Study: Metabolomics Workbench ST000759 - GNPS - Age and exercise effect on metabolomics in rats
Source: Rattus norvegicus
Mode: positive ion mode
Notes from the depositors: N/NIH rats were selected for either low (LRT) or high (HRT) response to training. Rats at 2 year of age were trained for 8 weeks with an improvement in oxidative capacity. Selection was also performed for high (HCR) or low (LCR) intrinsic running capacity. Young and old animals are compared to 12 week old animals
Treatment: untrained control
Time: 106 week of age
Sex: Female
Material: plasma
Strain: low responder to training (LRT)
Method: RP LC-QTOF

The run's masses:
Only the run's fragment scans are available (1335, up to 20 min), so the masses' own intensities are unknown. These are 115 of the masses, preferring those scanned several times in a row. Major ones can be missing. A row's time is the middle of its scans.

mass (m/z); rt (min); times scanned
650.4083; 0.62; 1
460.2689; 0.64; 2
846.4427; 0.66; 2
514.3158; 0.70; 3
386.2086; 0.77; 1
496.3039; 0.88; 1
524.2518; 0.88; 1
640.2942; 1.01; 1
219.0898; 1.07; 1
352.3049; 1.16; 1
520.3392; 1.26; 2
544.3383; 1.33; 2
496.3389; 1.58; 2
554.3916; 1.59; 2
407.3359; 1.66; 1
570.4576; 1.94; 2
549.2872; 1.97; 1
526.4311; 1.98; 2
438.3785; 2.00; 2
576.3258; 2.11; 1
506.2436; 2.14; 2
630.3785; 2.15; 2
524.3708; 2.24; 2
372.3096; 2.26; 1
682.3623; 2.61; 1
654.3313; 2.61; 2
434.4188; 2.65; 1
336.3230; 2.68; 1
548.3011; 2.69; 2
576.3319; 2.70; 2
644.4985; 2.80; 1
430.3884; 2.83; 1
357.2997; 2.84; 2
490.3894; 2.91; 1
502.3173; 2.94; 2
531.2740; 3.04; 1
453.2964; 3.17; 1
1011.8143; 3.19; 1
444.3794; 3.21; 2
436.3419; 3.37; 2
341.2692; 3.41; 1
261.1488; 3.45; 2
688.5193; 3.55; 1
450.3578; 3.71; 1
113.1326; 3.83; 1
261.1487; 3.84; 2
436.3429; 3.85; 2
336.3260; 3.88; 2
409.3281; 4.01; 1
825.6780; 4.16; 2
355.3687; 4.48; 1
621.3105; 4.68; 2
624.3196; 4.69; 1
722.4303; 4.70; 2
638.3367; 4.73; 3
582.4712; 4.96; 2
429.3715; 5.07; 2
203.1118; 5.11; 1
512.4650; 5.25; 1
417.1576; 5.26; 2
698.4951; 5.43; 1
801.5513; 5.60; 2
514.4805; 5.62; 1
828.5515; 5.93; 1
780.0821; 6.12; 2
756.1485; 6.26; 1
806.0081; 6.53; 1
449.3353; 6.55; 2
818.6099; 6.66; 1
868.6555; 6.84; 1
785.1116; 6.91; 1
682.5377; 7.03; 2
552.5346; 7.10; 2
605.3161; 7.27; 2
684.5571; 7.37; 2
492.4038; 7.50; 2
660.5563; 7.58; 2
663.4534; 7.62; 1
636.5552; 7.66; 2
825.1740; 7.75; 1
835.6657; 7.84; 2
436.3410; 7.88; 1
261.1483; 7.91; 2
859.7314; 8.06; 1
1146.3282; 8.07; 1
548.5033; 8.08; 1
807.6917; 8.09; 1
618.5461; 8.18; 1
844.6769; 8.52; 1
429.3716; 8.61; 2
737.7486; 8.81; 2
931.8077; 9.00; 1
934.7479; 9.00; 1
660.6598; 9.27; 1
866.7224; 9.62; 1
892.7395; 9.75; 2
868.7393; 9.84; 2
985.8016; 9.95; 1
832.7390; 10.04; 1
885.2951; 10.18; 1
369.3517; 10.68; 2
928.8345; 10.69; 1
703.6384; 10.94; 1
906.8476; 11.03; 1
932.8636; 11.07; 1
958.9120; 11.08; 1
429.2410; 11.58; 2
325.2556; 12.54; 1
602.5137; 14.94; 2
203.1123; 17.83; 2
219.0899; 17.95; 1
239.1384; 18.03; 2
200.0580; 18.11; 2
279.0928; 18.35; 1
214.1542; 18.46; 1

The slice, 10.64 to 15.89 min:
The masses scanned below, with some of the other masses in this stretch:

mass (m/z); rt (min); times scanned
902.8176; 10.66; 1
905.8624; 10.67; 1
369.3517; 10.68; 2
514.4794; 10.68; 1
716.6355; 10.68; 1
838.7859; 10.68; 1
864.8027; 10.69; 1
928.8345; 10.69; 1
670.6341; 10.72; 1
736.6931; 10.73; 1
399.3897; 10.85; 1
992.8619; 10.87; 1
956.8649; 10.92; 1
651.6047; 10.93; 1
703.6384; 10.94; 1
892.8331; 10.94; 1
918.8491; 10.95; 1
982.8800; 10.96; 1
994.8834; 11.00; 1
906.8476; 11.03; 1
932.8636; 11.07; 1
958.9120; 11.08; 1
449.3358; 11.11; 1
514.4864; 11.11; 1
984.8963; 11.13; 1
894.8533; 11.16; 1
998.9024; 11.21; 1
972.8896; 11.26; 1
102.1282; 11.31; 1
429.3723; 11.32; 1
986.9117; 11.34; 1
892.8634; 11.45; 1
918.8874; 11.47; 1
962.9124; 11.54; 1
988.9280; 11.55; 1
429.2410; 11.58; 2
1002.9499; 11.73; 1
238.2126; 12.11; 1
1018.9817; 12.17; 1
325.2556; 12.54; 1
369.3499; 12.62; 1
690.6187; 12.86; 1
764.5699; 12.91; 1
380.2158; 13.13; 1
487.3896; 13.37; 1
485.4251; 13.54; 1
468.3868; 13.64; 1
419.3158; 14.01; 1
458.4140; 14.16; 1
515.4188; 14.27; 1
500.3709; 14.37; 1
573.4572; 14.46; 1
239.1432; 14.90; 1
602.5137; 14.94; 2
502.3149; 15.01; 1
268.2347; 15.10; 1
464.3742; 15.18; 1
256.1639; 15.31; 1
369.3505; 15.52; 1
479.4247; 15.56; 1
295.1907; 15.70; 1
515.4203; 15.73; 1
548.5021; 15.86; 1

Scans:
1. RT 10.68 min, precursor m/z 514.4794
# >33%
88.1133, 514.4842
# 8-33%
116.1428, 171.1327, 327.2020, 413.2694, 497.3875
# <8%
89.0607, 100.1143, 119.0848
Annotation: Small ions: 116.1428 C7H18N+, 89.0607 C4H9O2+.

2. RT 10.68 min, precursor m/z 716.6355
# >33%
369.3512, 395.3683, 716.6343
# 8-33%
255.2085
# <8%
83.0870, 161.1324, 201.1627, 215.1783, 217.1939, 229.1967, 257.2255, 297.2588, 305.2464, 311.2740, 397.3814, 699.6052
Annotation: Lipid: CE 22:5 (C49H78O2, [M+NH4]+).
Assigned peaks: 311.2740 = C23H35+; 369.3512 = C27H45+; 395.3683 = C29H47+; 699.6052 = C49H79O2+ loss of NH3; 716.6343 = C49H82NO2+ precursor

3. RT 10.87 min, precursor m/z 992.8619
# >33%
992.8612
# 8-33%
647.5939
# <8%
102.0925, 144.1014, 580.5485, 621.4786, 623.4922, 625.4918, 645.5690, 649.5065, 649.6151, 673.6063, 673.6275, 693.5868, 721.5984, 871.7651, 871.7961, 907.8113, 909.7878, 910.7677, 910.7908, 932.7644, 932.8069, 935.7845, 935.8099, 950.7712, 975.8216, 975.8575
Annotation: Tentative composition C64H114NO6+.

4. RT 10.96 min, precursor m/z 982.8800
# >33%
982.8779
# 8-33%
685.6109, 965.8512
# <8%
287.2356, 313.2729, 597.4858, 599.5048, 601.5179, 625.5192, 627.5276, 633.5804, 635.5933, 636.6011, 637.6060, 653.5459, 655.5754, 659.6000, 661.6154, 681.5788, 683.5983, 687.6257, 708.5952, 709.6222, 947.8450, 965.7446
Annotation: Level 3: TG 60:5 | C63H112O6 | [M+NH4]+.
Assigned peaks: 597.4858 = C39H65O4+; 599.5048 = C39H67O4+; 625.5192 = C41H69O4+; 633.5804 = C41H77O4+; 659.6000 = C43H79O4+; 661.6154 = C43H81O4+; 683.5983 = C45H79O4+; 685.6109 = C45H81O4+; 947.8450 = C63H111O5+ loss of H2O + NH3; 965.8512 = C63H113O6+ loss of NH3; 982.8779 = C63H116NO6+ precursor

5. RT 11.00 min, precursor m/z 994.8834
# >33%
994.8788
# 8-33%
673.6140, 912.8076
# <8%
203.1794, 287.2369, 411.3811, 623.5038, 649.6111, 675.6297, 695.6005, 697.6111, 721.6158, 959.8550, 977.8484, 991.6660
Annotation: Tentative composition C64H116NO6+. Confidence 0.78.
Assigned peaks: 203.1794 = C15H23+; 287.2369 = C20H31O+; 623.5038 = C41H67O4+; 649.6111 = C42H81O4+; 673.6140 = C44H81O4+; 675.6297 = C44H83O4+; 695.6005 = C46H79O4+; 697.6111 = C46H81O4+; 721.6158 = C48H81O4+; 912.8076 = C58H106NO6+ loss of C6H10; 994.8788 = C64H116NO6+ precursor

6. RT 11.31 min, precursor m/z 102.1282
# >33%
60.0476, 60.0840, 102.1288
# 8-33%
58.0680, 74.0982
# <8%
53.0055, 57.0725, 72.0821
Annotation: Tentative composition C6H16N+. Much of the strong signal is not assigned to this ion.

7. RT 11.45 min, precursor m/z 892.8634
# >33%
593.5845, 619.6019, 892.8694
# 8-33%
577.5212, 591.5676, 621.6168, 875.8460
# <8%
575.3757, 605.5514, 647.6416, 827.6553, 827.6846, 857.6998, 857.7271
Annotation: Tentative composition C57H114NO5+. A better scan would help confirm this.

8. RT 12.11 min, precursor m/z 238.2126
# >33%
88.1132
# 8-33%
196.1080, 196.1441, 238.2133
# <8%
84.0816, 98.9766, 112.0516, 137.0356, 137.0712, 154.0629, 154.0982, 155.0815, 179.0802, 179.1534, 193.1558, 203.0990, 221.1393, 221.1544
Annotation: Small ions: 88.1132 C5H14N+.

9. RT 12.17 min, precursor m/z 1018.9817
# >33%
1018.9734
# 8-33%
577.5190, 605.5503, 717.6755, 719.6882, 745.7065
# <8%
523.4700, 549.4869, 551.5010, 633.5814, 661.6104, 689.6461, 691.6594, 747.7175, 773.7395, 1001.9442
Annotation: Composition C65H128NO6+; not identified further. Confidence 0.99. Likely class: Glycerolipids.
Assigned peaks: 577.5190 = C37H69O4+; 605.5503 = C39H73O4+; 633.5814 = C41H77O4+; 689.6461 = C45H85O4+; 691.6594 = C45H87O4+; 717.6755 = C47H89O4+; 745.7065 = C49H93O4+; 773.7395 = C51H97O4+; 1018.9734 = C65H128NO6+ precursor

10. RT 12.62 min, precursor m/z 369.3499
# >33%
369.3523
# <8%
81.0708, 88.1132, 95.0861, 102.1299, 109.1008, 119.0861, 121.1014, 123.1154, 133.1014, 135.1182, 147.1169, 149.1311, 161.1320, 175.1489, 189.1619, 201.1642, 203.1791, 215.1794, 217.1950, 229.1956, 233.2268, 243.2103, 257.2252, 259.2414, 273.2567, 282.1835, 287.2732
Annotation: Tentative composition C27H45+. Confidence 0.80.
Assigned peaks: 81.0708 = C6H9+; 95.0861 = C7H11+; 109.1008 = C8H13+; 119.0861 = C9H11+; 121.1014 = C9H13+; 133.1014 = C10H13+; 147.1169 = C11H15+; 161.1320 = C12H17+; 175.1489 = C13H19+; 201.1642 = C15H21+; 203.1791 = C15H23+; 215.1794 = C16H23+; 217.1950 = C16H25+; 229.1956 = C17H25+; 233.2268 = C17H29+; 243.2103 = C18H27+; 259.2414 = C19H31+; 287.2732 = C21H35+ loss of C6H10; 369.3523 = C27H45+ precursor

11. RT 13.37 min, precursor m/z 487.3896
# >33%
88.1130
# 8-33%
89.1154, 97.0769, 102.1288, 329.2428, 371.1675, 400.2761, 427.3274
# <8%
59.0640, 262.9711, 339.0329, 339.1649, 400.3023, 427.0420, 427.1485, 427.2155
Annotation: Small ions: 102.1288 C6H16N+, 97.0769 C5H9N2+, 88.1130 C5H14N+. Candidate ion formulas, none certain: C30H51N2O3+ 0.25.

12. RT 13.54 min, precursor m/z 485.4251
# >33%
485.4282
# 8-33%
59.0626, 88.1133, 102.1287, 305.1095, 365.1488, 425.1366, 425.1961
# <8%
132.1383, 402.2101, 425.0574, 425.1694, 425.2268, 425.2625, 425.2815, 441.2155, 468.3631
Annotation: Small ions: 132.1383 C7H18NO+, 102.1287 C6H16N+.

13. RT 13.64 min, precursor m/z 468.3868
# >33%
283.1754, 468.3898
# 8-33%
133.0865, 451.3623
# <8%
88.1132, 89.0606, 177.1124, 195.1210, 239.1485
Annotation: Tentatively Hexaethylene glycol monododecyl ether, CCCCCCCCCCCCOCCOCCOCCOCCOCCOCCO or a related isomer (C24H50O7, [M+NH4]+). Confidence 0.51. Likely class: Organooxygen compounds.
Possible structures for C24H50O7 [M+NH4]+ (probability): Hexaethylene glycol monododecyl ether, CCCCCCCCCCCCOCCOCCOCCOCCOCCOCCO 27%; CCCCCCCCCCC(C)OCCOCCOCCOCCOCCOCCO (in silico) 4%; CCCCCCCC(CCCC)OCCOCCOCCOCCOCCOCCO 3%; something else 66%
Assigned peaks: 239.1485 = C10H23O6+; 283.1754 = C12H27O7+; 451.3623 = C24H51O7+ loss of NH3; 468.3898 = C24H54NO7+ precursor

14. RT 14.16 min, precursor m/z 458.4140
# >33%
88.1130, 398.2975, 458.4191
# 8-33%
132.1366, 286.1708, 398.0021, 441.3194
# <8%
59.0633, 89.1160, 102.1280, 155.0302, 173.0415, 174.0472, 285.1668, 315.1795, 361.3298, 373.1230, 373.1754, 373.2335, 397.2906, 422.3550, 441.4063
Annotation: Small ions: 102.1280 C6H16N+, 88.1130 C5H14N+.

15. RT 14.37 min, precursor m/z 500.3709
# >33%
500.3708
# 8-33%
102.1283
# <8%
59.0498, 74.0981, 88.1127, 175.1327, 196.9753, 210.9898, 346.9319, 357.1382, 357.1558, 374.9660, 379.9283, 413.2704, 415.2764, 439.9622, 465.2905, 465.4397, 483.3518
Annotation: Small ions: 102.1283 C6H16N+, 88.1127 C5H14N+.

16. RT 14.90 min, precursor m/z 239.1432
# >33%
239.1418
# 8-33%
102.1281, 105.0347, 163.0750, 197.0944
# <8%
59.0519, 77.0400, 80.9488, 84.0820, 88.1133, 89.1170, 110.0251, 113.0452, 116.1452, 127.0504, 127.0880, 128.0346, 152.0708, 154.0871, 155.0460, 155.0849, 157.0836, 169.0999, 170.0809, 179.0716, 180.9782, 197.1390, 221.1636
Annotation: Small ions: 102.1281 C6H16N+.

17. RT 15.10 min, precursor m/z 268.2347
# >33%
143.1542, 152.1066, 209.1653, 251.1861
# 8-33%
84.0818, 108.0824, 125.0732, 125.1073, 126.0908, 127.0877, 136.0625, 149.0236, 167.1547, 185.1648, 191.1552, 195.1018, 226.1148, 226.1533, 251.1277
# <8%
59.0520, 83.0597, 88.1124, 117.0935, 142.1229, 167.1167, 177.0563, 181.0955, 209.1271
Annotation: Small ions: 143.1542 C8H19N2+, 88.1124 C5H14N+.

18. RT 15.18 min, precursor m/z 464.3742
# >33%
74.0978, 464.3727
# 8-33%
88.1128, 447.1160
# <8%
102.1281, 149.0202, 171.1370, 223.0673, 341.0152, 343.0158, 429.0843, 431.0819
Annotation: Small ions: 102.1281 C6H16N+, 88.1128 C5H14N+.

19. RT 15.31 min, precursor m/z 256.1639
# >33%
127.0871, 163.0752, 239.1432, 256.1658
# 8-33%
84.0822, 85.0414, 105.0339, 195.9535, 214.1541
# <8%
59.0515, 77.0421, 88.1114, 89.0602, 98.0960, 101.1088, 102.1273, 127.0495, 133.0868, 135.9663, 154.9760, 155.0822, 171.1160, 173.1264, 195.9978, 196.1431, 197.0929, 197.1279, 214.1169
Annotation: Neutral losses: C2H2O to 214.1541. Small ions: 133.0868 C6H13O3+, 89.0602 C4H9O2+.

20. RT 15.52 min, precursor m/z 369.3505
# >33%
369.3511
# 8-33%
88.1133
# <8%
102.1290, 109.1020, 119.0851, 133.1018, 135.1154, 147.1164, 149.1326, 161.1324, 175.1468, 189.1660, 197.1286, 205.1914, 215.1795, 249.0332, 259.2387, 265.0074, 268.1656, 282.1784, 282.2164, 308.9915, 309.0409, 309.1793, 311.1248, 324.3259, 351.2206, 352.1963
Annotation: Tentative composition C27H45+. A better scan would help confirm this.

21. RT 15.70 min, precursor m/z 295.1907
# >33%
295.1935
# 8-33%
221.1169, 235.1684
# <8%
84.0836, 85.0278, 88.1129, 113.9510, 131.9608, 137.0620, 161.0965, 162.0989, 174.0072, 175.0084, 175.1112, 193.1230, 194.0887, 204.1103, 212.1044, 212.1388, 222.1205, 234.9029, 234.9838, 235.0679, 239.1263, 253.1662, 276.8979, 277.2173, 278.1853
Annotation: Small ions: 88.1129 C5H14N+, 85.0278 C4H5O2+.

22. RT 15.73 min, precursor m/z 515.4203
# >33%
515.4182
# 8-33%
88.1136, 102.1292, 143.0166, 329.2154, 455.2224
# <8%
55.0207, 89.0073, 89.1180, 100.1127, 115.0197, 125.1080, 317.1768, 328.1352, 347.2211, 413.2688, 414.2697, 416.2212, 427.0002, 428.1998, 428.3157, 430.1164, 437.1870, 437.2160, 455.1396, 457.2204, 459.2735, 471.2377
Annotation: Small ions: 125.1080 C7H13N2+, 100.1127 C6H14N+.

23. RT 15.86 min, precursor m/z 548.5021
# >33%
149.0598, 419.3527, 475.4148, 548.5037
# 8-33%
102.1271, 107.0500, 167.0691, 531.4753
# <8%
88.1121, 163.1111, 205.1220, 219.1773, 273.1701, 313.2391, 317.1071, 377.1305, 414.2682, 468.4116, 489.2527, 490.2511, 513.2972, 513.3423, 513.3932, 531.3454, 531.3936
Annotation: Likely Irganox 1076, CCCCCCCCCCCCCCCCCCOC(=O)CCc1cc(C(C)(C)C)c(O)c(C(C)(C)C)c1 or a close isomer (C35H62O3, [M+NH4]+). Confidence 0.85. Likely class: Fatty Acyls.
Possible structures for C35H62O3 [M+NH4]+ (probability): Irganox 1076, CCCCCCCCCCCCCCCCCCOC(=O)CCc1cc(C(C)(C)C)c(O)c(C(C)(C)C)c1 38%; octadecyl 3-(2,3-ditert-butyl-4-hydroxyphenyl)propanoate, CCCCCCCCCCCCCCCCCCOC(=O)CCc1ccc(O)c(C(C)(C)C)c1C(C)(C)C 3%; something else 59%
Assigned peaks: 107.0500 = C7H7O+; 149.0598 = C9H9O2+; 205.1220 = C13H17O2+; 419.3527 = C27H47O3+; 475.4148 = C31H55O3+ loss of C4H11N; 548.5037 = C35H66NO3+ precursor

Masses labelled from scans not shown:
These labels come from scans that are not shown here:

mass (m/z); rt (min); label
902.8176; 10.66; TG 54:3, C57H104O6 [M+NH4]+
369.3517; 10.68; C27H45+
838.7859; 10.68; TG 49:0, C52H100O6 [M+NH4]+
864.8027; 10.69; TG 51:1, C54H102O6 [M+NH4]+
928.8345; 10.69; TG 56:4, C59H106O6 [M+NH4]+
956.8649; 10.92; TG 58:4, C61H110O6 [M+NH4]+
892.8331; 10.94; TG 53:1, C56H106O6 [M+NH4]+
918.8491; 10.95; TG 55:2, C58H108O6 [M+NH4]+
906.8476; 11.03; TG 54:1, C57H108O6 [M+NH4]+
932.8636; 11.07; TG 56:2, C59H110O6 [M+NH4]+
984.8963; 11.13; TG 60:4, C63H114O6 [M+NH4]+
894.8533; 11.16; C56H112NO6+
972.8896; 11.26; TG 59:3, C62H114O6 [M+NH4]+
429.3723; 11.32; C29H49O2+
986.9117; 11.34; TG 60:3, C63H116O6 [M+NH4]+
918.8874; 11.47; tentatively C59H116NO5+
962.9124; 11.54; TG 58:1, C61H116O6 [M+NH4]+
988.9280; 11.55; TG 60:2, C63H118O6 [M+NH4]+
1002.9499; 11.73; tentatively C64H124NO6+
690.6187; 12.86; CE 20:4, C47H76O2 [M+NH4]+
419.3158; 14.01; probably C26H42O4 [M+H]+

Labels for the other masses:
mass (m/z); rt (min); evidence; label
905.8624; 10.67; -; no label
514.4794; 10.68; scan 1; no label
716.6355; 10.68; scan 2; CE 22:5, C49H78O2 [M+NH4]+
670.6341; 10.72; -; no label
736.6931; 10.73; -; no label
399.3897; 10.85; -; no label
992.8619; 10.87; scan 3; tentatively C64H114NO6+
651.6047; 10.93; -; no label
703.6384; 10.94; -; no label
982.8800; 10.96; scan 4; TG 60:5, C63H112O6 [M+NH4]+
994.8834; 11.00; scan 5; tentatively C64H116NO6+
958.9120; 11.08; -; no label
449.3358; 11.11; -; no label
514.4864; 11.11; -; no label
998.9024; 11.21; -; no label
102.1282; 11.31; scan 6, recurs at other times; tentatively C6H16N+ (the spectrum may be mixed) (perhaps background, or a peak's tail)
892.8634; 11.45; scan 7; tentatively C57H114NO5+
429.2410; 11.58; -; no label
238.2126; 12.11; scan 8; no label
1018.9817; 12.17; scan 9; C65H128NO6+
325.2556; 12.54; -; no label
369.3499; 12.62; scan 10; tentatively C27H45+
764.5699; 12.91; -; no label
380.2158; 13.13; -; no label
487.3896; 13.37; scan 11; no label
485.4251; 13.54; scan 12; no label
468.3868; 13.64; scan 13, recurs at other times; tentatively Hexaethylene glycol monododecyl ether or an isomer, C24H50O7 [M+NH4]+, usually a lab contaminant (perhaps background, or a peak's tail)
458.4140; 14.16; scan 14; no label
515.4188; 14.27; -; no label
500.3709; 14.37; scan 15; no label
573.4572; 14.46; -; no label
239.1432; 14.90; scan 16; no label
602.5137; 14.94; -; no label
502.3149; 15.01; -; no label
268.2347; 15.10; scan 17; no label
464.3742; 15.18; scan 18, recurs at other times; no label (perhaps background, or a peak's tail)
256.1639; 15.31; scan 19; no label
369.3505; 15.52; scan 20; tentatively C27H45+
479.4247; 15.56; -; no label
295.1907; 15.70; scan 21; no label
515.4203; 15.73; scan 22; no label
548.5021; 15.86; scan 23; likely Irganox 1076 or an isomer, C35H62O3 [M+NH4]+, usually a lab contaminant